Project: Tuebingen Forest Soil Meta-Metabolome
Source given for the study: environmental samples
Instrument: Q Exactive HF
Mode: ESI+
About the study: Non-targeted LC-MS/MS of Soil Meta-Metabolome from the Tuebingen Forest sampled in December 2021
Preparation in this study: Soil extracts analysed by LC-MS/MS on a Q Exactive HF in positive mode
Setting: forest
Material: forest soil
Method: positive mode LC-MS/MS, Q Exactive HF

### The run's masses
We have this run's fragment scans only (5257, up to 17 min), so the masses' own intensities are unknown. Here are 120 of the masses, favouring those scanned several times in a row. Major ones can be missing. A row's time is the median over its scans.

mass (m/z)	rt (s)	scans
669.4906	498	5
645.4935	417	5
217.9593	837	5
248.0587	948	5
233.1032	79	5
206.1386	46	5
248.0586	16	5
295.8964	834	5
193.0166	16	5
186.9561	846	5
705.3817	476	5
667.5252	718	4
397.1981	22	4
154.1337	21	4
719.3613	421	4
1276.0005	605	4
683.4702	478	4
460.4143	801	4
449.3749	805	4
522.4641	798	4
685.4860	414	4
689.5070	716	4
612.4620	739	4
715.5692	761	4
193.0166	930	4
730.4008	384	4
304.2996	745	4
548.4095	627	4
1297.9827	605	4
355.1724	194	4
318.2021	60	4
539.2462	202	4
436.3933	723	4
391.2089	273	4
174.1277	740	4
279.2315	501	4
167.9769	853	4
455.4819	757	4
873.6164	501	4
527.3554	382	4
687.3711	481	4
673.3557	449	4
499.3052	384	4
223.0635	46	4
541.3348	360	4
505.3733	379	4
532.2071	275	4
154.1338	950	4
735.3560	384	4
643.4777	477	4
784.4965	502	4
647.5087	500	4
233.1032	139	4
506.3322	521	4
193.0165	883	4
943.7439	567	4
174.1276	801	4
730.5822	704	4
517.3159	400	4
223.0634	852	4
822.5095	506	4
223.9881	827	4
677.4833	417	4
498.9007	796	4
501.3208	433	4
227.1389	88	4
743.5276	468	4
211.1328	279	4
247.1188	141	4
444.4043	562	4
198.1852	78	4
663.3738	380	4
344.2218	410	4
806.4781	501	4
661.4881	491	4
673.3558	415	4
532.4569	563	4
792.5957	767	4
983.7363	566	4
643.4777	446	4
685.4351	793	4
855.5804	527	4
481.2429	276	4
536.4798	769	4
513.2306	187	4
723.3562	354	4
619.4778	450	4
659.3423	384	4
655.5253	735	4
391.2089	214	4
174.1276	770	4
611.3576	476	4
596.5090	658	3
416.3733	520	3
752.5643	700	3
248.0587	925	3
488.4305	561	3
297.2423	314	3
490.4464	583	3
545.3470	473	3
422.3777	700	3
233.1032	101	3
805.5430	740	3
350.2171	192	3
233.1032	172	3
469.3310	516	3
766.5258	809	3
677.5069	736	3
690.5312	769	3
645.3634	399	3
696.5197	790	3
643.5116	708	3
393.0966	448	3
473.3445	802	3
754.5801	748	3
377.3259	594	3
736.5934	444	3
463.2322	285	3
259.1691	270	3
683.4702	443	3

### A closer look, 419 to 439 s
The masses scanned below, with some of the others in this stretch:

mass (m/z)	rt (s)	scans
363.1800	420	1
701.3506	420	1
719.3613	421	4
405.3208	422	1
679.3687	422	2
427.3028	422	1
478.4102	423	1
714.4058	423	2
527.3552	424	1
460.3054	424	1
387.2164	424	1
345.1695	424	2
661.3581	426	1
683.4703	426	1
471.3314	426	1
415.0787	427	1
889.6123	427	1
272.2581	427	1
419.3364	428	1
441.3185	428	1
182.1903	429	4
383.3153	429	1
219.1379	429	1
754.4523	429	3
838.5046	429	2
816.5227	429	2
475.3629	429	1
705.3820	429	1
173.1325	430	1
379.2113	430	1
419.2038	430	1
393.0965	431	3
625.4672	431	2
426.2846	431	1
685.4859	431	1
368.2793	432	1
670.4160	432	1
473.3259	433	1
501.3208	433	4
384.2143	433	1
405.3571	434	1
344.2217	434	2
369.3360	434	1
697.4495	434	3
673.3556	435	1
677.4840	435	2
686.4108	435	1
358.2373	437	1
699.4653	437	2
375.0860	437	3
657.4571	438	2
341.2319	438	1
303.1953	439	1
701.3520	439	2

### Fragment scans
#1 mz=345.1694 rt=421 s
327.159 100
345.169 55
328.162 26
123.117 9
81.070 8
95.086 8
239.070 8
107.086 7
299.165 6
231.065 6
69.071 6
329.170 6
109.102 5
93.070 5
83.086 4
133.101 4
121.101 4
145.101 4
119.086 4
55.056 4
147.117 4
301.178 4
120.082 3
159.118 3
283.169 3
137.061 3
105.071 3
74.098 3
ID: Composition C20H25O5+; not identified further. Confidence 1.00.
Peaks: 69.071 C5H9+; 81.070 C6H9+; 83.086 C6H11+; 93.070 C7H9+; 95.086 C7H11+; 107.086 C8H11+; 109.102 C8H13+; 231.065 C13H11O4+; 299.165 C19H23O3+ (CH2O2 lost); 327.159 C20H23O4+ (H2O lost); 345.169 C20H25O5+ precursor

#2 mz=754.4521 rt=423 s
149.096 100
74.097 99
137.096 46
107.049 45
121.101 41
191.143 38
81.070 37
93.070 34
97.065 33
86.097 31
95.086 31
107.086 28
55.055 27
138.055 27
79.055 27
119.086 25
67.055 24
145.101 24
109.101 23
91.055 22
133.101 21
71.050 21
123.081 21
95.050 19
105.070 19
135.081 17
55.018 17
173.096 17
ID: Small ions: 149.096 C10H13O+, 138.055 C7H8NO2+, 137.096 C9H13O+, 135.081 C9H11O+, 123.081 C8H11O+, 119.086 C9H11+, 109.101 C8H13+, 107.086 C8H11+, 107.049 C7H7O+, 105.070 C8H9+, 97.065 C6H9O+, 95.086 C7H11+, 95.050 C6H7O+, 93.070 C7H9+, 91.055 C7H7+, 86.097 C5H12N+, 79.055 C6H7+.

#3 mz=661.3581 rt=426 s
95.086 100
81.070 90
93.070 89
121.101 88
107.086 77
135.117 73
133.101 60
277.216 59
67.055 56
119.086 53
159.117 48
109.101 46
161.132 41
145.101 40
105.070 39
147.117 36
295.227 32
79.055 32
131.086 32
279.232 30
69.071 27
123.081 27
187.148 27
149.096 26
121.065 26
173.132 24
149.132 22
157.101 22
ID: Small ions: 173.132 C13H17+, 161.132 C12H17+, 157.101 C12H13+, 149.132 C11H17+, 149.096 C10H13O+, 123.081 C8H11O+, 121.065 C8H9O+, 119.086 C9H11+, 109.101 C8H13+, 107.086 C8H11+, 105.070 C8H9+, 95.086 C7H11+, 93.070 C7H9+, 81.070 C6H9+, 79.055 C6H7+.

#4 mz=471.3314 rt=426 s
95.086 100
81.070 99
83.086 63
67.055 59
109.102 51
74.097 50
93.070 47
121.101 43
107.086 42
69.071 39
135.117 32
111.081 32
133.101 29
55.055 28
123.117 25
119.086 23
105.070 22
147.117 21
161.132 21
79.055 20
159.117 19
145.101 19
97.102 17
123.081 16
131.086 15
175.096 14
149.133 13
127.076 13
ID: Small ions: 161.132 C12H17+, 149.133 C11H17+, 127.076 C7H11O2+, 123.081 C8H11O+, 119.086 C9H11+, 111.081 C7H11O+, 109.102 C8H13+, 107.086 C8H11+, 105.070 C8H9+, 97.102 C7H13+, 95.086 C7H11+, 93.070 C7H9+, 83.086 C6H11+.

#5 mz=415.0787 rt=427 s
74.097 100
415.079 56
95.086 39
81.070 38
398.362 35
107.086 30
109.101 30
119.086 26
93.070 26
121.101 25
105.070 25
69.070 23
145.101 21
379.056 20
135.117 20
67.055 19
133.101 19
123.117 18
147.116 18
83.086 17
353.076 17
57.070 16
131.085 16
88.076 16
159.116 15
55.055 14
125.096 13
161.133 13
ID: Composition C22H16NaO7+; not identified further. Another ion of the same compound would help confirm this.

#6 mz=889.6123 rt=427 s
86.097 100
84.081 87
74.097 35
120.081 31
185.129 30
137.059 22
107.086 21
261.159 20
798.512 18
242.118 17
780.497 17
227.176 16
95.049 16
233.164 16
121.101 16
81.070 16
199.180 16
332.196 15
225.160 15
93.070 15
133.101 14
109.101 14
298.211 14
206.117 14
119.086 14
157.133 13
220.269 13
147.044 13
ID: Small ions: 157.133 C8H17N2O+, 120.081 C8H10N+, 119.086 C9H11+, 109.101 C8H13+, 107.086 C8H11+, 95.049 C6H7O+, 93.070 C7H9+, 86.097 C5H12N+, 84.081 C5H10N+, 81.070 C6H9+, 74.097 C4H12N+.

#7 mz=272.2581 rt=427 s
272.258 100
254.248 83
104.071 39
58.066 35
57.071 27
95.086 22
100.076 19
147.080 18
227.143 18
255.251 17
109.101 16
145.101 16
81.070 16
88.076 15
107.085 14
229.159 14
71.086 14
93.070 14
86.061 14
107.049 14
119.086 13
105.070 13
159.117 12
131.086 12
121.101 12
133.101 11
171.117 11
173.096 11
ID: Composition C16H34NO2+; not identified further. Confidence 1.00.
Peaks: 57.071 C4H9+; 71.086 C5H11+; 81.070 C6H9+; 93.070 C7H9+; 95.086 C7H11+; 105.070 C8H9+; 107.085 C8H11+; 109.101 C8H13+; 119.086 C9H11+; 254.248 C16H32NO+ (H2O lost); 272.258 C16H34NO2+ precursor

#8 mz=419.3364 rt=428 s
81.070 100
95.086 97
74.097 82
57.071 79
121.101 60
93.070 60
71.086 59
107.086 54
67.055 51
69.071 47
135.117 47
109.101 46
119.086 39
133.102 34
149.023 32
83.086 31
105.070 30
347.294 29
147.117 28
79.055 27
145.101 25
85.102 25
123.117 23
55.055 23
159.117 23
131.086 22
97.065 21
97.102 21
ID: Likely formula C23H46O6 ([M+H]+, ion C23H47O6+). Confidence 0.76.
Peaks: 55.055 C4H7+; 57.071 C4H9+; 67.055 C5H7+; 69.071 C5H9+; 71.086 C5H11+; 79.055 C6H7+; 81.070 C6H9+; 83.086 C6H11+; 85.102 C6H13+; 93.070 C7H9+; 95.086 C7H11+; 97.065 C6H9O+; 97.102 C7H13+; 105.070 C8H9+; 107.086 C8H11+; 109.101 C8H13+; 119.086 C9H11+
Candidates for C23H46O6 [M+H]+, with the chance of each: 9,10,12,13-tetrahydroxytricosanoic acid, CCCCCCCCCCC(O)C(O)CC(O)C(O)CCCCCCCC(=O)O, p=0.14; CCCCCCCCCC(O)C(O)CCC(O)C(O)CCCCCCCC(=O)O (in silico), p=0.03; something else, p=0.83

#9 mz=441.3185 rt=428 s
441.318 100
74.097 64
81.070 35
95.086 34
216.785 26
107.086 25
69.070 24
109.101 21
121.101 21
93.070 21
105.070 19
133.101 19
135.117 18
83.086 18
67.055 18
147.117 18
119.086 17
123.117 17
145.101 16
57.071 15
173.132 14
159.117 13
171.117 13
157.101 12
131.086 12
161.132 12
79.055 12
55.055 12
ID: Comes out with scan 8, and together they fit one molecule, C23H46O6, as [M+H]+ there and [M+Na]+ here. The ion is then C23H46NaO6+.
Peaks: 55.055 C4H7+; 57.071 C4H9+; 67.055 C5H7+; 69.070 C5H9+; 79.055 C6H7+; 81.070 C6H9+; 83.086 C6H11+; 93.070 C7H9+; 95.086 C7H11+; 105.070 C8H9+; 107.086 C8H11+; 109.101 C8H13+; 119.086 C9H11+; 157.101 C12H13+; 161.132 C12H17+; 171.117 C13H15+; 173.132 C13H17+; 441.318 C23H46NaO6+ precursor

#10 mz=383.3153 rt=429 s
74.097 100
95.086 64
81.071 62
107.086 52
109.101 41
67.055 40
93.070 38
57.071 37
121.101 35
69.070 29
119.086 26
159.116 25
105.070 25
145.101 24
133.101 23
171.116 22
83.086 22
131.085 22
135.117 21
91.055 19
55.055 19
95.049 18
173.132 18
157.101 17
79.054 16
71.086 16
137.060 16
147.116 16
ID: Appears at about the same time as scan 8, and together they fit one molecule, C23H46O6, as [M+H]+ there and [M+H-2H2O]+ here. That would make the ion C23H43O4+.
Peaks: 55.055 C4H7+; 57.071 C4H9+; 67.055 C5H7+; 69.070 C5H9+; 71.086 C5H11+; 79.054 C6H7+; 81.071 C6H9+; 83.086 C6H11+; 91.055 C7H7+; 93.070 C7H9+; 95.049 C6H7O+; 95.086 C7H11+; 105.070 C8H9+; 107.086 C8H11+; 109.101 C8H13+; 119.086 C9H11+; 137.060 C8H9O2+; 157.101 C12H13+; 171.116 C13H15+; 173.132 C13H17+

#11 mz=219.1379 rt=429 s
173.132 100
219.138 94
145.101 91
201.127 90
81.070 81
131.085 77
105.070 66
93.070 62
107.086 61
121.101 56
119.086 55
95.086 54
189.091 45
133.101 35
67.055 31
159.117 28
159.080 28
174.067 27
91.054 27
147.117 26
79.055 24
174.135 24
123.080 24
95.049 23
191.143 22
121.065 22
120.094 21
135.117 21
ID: Composition C14H19O2+; not identified further. Confidence 1.00.
Peaks: 67.055 C5H7+; 79.055 C6H7+; 81.070 C6H9+; 91.054 C7H7+; 93.070 C7H9+; 95.049 C6H7O+; 95.086 C7H11+; 105.070 C8H9+; 107.086 C8H11+; 119.086 C9H11+; 120.094 C9H12+•; 121.065 C8H9O+ (C6H10O lost); 123.080 C8H11O+ (C6H8O lost); 159.080 C11H11O+ (C3H8O lost); 173.132 C13H17+ (CH2O2 lost); 189.091 C12H13O2+ (C2H6 lost); 191.143 C13H19O+ (CO lost); 201.127 C14H17O+ (H2O lost); 219.138 C14H19O2+ precursor

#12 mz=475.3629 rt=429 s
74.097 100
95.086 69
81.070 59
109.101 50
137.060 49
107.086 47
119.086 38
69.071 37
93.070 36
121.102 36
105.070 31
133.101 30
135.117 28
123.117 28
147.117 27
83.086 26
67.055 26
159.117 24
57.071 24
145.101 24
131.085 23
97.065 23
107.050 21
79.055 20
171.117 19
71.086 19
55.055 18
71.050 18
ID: Small ions: 171.117 C13H15+, 137.060 C8H9O2+, 119.086 C9H11+, 109.101 C8H13+, 107.086 C8H11+, 107.050 C7H7O+, 105.070 C8H9+, 97.065 C6H9O+, 95.086 C7H11+, 93.070 C7H9+, 79.055 C6H7+, 74.097 C4H12N+.

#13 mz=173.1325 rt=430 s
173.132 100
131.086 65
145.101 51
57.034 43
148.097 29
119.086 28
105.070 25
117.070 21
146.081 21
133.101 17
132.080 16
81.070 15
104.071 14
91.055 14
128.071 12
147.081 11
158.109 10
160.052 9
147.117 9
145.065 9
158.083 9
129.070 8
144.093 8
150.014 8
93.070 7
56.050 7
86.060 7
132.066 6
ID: Composition C13H17+; not identified further. Confidence 0.96.
Peaks: 81.070 C6H9+ (C7H8 lost); 91.055 C7H7+ (C6H10 lost); 93.070 C7H9+ (C6H8 lost); 105.070 C8H9+ (C5H8 lost); 117.070 C9H9+ (C4H8 lost); 119.086 C9H11+ (C4H6 lost); 129.070 C10H9+ (C3H8 lost); 144.093 C11H12+•; 158.109 C12H14+•; 173.132 C13H17+ precursor

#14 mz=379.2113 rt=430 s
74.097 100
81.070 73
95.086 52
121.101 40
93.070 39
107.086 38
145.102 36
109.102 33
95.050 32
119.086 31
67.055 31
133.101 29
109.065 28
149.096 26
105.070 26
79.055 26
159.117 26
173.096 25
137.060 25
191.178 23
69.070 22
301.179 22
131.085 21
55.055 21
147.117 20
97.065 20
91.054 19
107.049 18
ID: Likely formula C21H30O6 ([M+H]+, ion C21H31O6+). Confidence 0.75.
Peaks: 55.055 C4H7+; 67.055 C5H7+; 69.070 C5H9+; 79.055 C6H7+; 81.070 C6H9+; 91.054 C7H7+; 93.070 C7H9+; 95.050 C6H7O+; 95.086 C7H11+; 97.065 C6H9O+; 105.070 C8H9+; 107.049 C7H7O+; 107.086 C8H11+; 109.065 C7H9O+; 109.102 C8H13+; 119.086 C9H11+; 137.060 C8H9O2+; 149.096 C10H13O+; 173.096 C12H13O+

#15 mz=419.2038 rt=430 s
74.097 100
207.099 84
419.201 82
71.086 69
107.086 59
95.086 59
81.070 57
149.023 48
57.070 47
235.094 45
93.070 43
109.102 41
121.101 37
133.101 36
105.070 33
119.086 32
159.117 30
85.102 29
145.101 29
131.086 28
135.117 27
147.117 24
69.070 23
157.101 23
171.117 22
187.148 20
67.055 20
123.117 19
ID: Small ions: 171.117 C13H15+, 157.101 C12H13+, 149.023 C8H5O3+, 119.086 C9H11+, 109.102 C8H13+, 107.086 C8H11+, 105.070 C8H9+, 95.086 C7H11+, 93.070 C7H9+, 85.102 C6H13+.

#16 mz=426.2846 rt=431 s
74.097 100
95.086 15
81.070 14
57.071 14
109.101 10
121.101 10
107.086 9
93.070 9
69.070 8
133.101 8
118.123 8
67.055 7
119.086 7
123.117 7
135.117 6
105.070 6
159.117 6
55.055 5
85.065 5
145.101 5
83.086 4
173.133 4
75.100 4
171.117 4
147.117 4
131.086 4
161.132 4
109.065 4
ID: Composition C23H40NO6+; not identified further. Confidence 0.98.
Peaks: 55.055 C4H7+; 57.071 C4H9+; 67.055 C5H7+; 69.070 C5H9+; 81.070 C6H9+; 83.086 C6H11+; 85.065 C5H9O+; 93.070 C7H9+; 95.086 C7H11+; 105.070 C8H9+; 107.086 C8H11+; 109.101 C8H13+; 119.086 C9H11+; 173.133 C13H17+

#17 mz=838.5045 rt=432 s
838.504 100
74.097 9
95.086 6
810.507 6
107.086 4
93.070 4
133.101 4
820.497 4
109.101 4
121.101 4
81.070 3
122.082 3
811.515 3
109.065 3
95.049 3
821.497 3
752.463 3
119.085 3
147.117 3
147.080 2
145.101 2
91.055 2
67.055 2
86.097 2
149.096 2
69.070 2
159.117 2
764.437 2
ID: Small ions: 149.096 C10H13O+, 122.082 C4H12NO3+, 119.085 C9H11+, 109.101 C8H13+, 109.065 C7H9O+, 107.086 C8H11+, 95.086 C7H11+, 95.049 C6H7O+, 93.070 C7H9+, 91.055 C7H7+, 86.097 C5H12N+, 81.070 C6H9+, 69.070 C5H9+.

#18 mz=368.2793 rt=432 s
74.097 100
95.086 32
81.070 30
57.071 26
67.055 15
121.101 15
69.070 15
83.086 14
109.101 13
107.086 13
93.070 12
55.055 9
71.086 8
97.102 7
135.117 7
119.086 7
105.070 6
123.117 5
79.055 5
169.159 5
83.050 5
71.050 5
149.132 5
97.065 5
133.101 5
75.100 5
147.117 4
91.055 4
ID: Composition C21H38NO4+; not identified further. Confidence 1.00.
Peaks: 55.055 C4H7+; 57.071 C4H9+; 67.055 C5H7+; 69.070 C5H9+; 71.050 C4H7O+; 71.086 C5H11+; 79.055 C6H7+; 81.070 C6H9+; 83.050 C5H7O+; 83.086 C6H11+; 93.070 C7H9+; 95.086 C7H11+; 97.065 C6H9O+; 97.102 C7H13+; 105.070 C8H9+; 107.086 C8H11+; 109.101 C8H13+; 119.086 C9H11+; 149.132 C11H17+; 169.159 C11H21O+

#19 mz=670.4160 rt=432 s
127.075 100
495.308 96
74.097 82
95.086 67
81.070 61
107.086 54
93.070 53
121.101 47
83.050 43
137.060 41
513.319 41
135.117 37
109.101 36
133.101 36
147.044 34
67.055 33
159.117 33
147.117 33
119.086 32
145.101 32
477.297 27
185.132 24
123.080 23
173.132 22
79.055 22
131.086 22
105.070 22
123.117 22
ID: Ion formula probably C35H60NO11+. Confidence 0.88.
Peaks: 67.055 C5H7+; 79.055 C6H7+; 81.070 C6H9+; 83.050 C5H7O+; 93.070 C7H9+; 95.086 C7H11+; 105.070 C8H9+; 107.086 C8H11+; 109.101 C8H13+; 119.086 C9H11+; 123.080 C8H11O+; 127.075 C7H11O2+; 137.060 C8H9O2+; 147.044 C9H7O2+; 173.132 C13H17+; 185.132 C14H17+

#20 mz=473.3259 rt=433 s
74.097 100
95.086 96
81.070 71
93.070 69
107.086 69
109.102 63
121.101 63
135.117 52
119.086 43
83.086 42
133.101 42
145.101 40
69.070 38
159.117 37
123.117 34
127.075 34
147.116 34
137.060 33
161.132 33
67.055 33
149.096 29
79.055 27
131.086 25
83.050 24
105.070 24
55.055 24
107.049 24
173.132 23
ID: Composition C29H45O5+; not identified further. Confidence 1.00. Likely class: Prenol lipids.
Peaks: 55.055 C4H7+; 67.055 C5H7+; 69.070 C5H9+; 79.055 C6H7+; 81.070 C6H9+; 83.050 C5H7O+; 83.086 C6H11+; 93.070 C7H9+; 95.086 C7H11+; 105.070 C8H9+; 107.049 C7H7O+; 107.086 C8H11+; 109.102 C8H13+; 119.086 C9H11+; 127.075 C7H11O2+; 137.060 C8H9O2+; 149.096 C10H13O+; 161.132 C12H17+; 173.132 C13H17+

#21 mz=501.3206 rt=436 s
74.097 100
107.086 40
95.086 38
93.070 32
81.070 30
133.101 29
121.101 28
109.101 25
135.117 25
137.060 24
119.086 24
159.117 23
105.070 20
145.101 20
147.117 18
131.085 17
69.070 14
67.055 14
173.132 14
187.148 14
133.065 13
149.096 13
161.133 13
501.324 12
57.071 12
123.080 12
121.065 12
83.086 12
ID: Composition C30H45O6+; not identified further. Confidence 0.99.
Peaks: 57.071 C4H9+; 67.055 C5H7+; 69.070 C5H9+; 81.070 C6H9+; 83.086 C6H11+; 93.070 C7H9+; 95.086 C7H11+; 105.070 C8H9+; 107.086 C8H11+; 109.101 C8H13+; 119.086 C9H11+; 121.065 C8H9O+; 123.080 C8H11O+; 133.065 C9H9O+; 137.060 C8H9O2+; 149.096 C10H13O+; 161.133 C12H17+; 173.132 C13H17+; 187.148 C14H19+; 501.324 C30H45O6+ precursor

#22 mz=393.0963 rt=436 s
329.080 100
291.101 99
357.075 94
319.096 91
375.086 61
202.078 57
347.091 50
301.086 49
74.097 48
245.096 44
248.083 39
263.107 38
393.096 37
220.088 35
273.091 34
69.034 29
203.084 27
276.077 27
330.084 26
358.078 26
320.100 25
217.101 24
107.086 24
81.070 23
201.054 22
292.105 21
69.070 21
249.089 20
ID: Likely formula C22H16O7 ([M+H]+, ion C22H17O7+). Confidence 0.95.
Peaks: 69.034 C4H5O+; 81.070 C6H9+; 201.054 C12H9O3+; 202.078 C16H10+•; 217.101 C17H13+; 220.088 C16H12O+•; 245.096 C18H13O+; 248.083 C17H12O2+•; 263.107 C18H15O2+; 273.091 C19H13O2+; 291.101 C19H15O3+; 301.086 C20H13O3+ (C2H4O4 lost); 319.096 C20H15O4+ (C2H2O3 lost); 329.080 C21H13O4+ (CH2O2 + H2O lost); 347.091 C21H15O5+ (CH2O2 lost); 357.075 C22H13O5+ (2 H2O lost); 375.086 C22H15O6+ (H2O lost); 393.096 C22H17O7+ precursor

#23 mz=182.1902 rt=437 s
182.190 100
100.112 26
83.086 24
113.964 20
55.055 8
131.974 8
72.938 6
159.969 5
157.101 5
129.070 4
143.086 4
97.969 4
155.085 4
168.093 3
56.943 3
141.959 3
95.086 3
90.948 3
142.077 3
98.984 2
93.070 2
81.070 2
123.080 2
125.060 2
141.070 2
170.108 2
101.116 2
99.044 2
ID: Composition C12H24N+; not identified further. This scan alone may not settle the call.

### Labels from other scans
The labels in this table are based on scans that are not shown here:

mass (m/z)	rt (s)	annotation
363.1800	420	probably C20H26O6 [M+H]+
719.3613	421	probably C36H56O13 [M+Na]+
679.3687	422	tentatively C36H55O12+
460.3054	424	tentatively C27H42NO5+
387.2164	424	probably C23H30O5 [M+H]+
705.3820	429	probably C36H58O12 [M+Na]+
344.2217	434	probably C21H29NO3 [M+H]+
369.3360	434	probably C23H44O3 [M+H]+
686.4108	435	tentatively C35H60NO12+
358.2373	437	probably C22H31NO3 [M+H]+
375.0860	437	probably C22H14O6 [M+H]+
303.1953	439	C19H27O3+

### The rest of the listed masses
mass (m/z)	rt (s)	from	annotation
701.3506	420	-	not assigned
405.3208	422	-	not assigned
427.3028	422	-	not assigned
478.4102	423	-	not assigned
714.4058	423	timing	probably [M+NH4]+ of the molecule that gives 719.3613 (C36H56O13)
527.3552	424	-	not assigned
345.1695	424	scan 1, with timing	probably [M+H-H2O]+ of the molecule that gives 363.1800 (C20H26O6)
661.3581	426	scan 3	not assigned
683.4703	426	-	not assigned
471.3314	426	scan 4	not assigned
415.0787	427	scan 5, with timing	probably [M+Na]+ of the molecule that gives 393.0965 (C22H16O7)
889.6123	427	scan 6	not assigned
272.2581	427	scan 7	C16H34NO2+
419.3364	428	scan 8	probably C23H46O6 [M+H]+
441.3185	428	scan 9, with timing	probably [M+Na]+ of the molecule that gives 419.3364 (C23H46O6)
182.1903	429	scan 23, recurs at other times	probably C12H24N+ (perhaps background, or a peak's tail)
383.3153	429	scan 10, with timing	probably [M+H-2H2O]+ of the molecule that gives 419.3364 (C23H46O6)
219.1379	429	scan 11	C14H19O2+
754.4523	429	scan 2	not assigned
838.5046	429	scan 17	not assigned
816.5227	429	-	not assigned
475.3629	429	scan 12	not assigned
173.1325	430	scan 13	C13H17+
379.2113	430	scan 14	probably C21H30O6 [M+H]+
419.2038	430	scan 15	not assigned
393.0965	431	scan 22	probably C22H16O7 [M+H]+
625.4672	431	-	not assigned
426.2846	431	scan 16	C23H40NO6+
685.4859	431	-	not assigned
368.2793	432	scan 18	C21H38NO4+
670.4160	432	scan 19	tentatively C35H60NO11+
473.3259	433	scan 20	C29H45O5+
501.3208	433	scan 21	C30H45O6+
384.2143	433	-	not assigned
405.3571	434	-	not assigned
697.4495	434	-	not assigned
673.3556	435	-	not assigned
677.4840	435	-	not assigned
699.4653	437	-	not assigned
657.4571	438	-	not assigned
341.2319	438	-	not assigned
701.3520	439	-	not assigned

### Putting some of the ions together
- At 420 s, 2 masses probably come from one molecule, C20H26O6: 363.1800 [M+H]+ and 345.1695 [M+H-H2O]+.
- At 421 s, 2 masses probably come from one molecule, C36H56O13: 719.3613 [M+Na]+ and 714.4058 [M+NH4]+.
- At 428 s, 3 masses probably come from one molecule, C23H46O6: 419.3364 [M+H]+, 441.3185 [M+Na]+ and 383.3153 [M+H-2H2O]+.
- At 431 s, 2 masses probably come from one molecule, C22H16O7: 393.0965 [M+H]+ and 415.0787 [M+Na]+.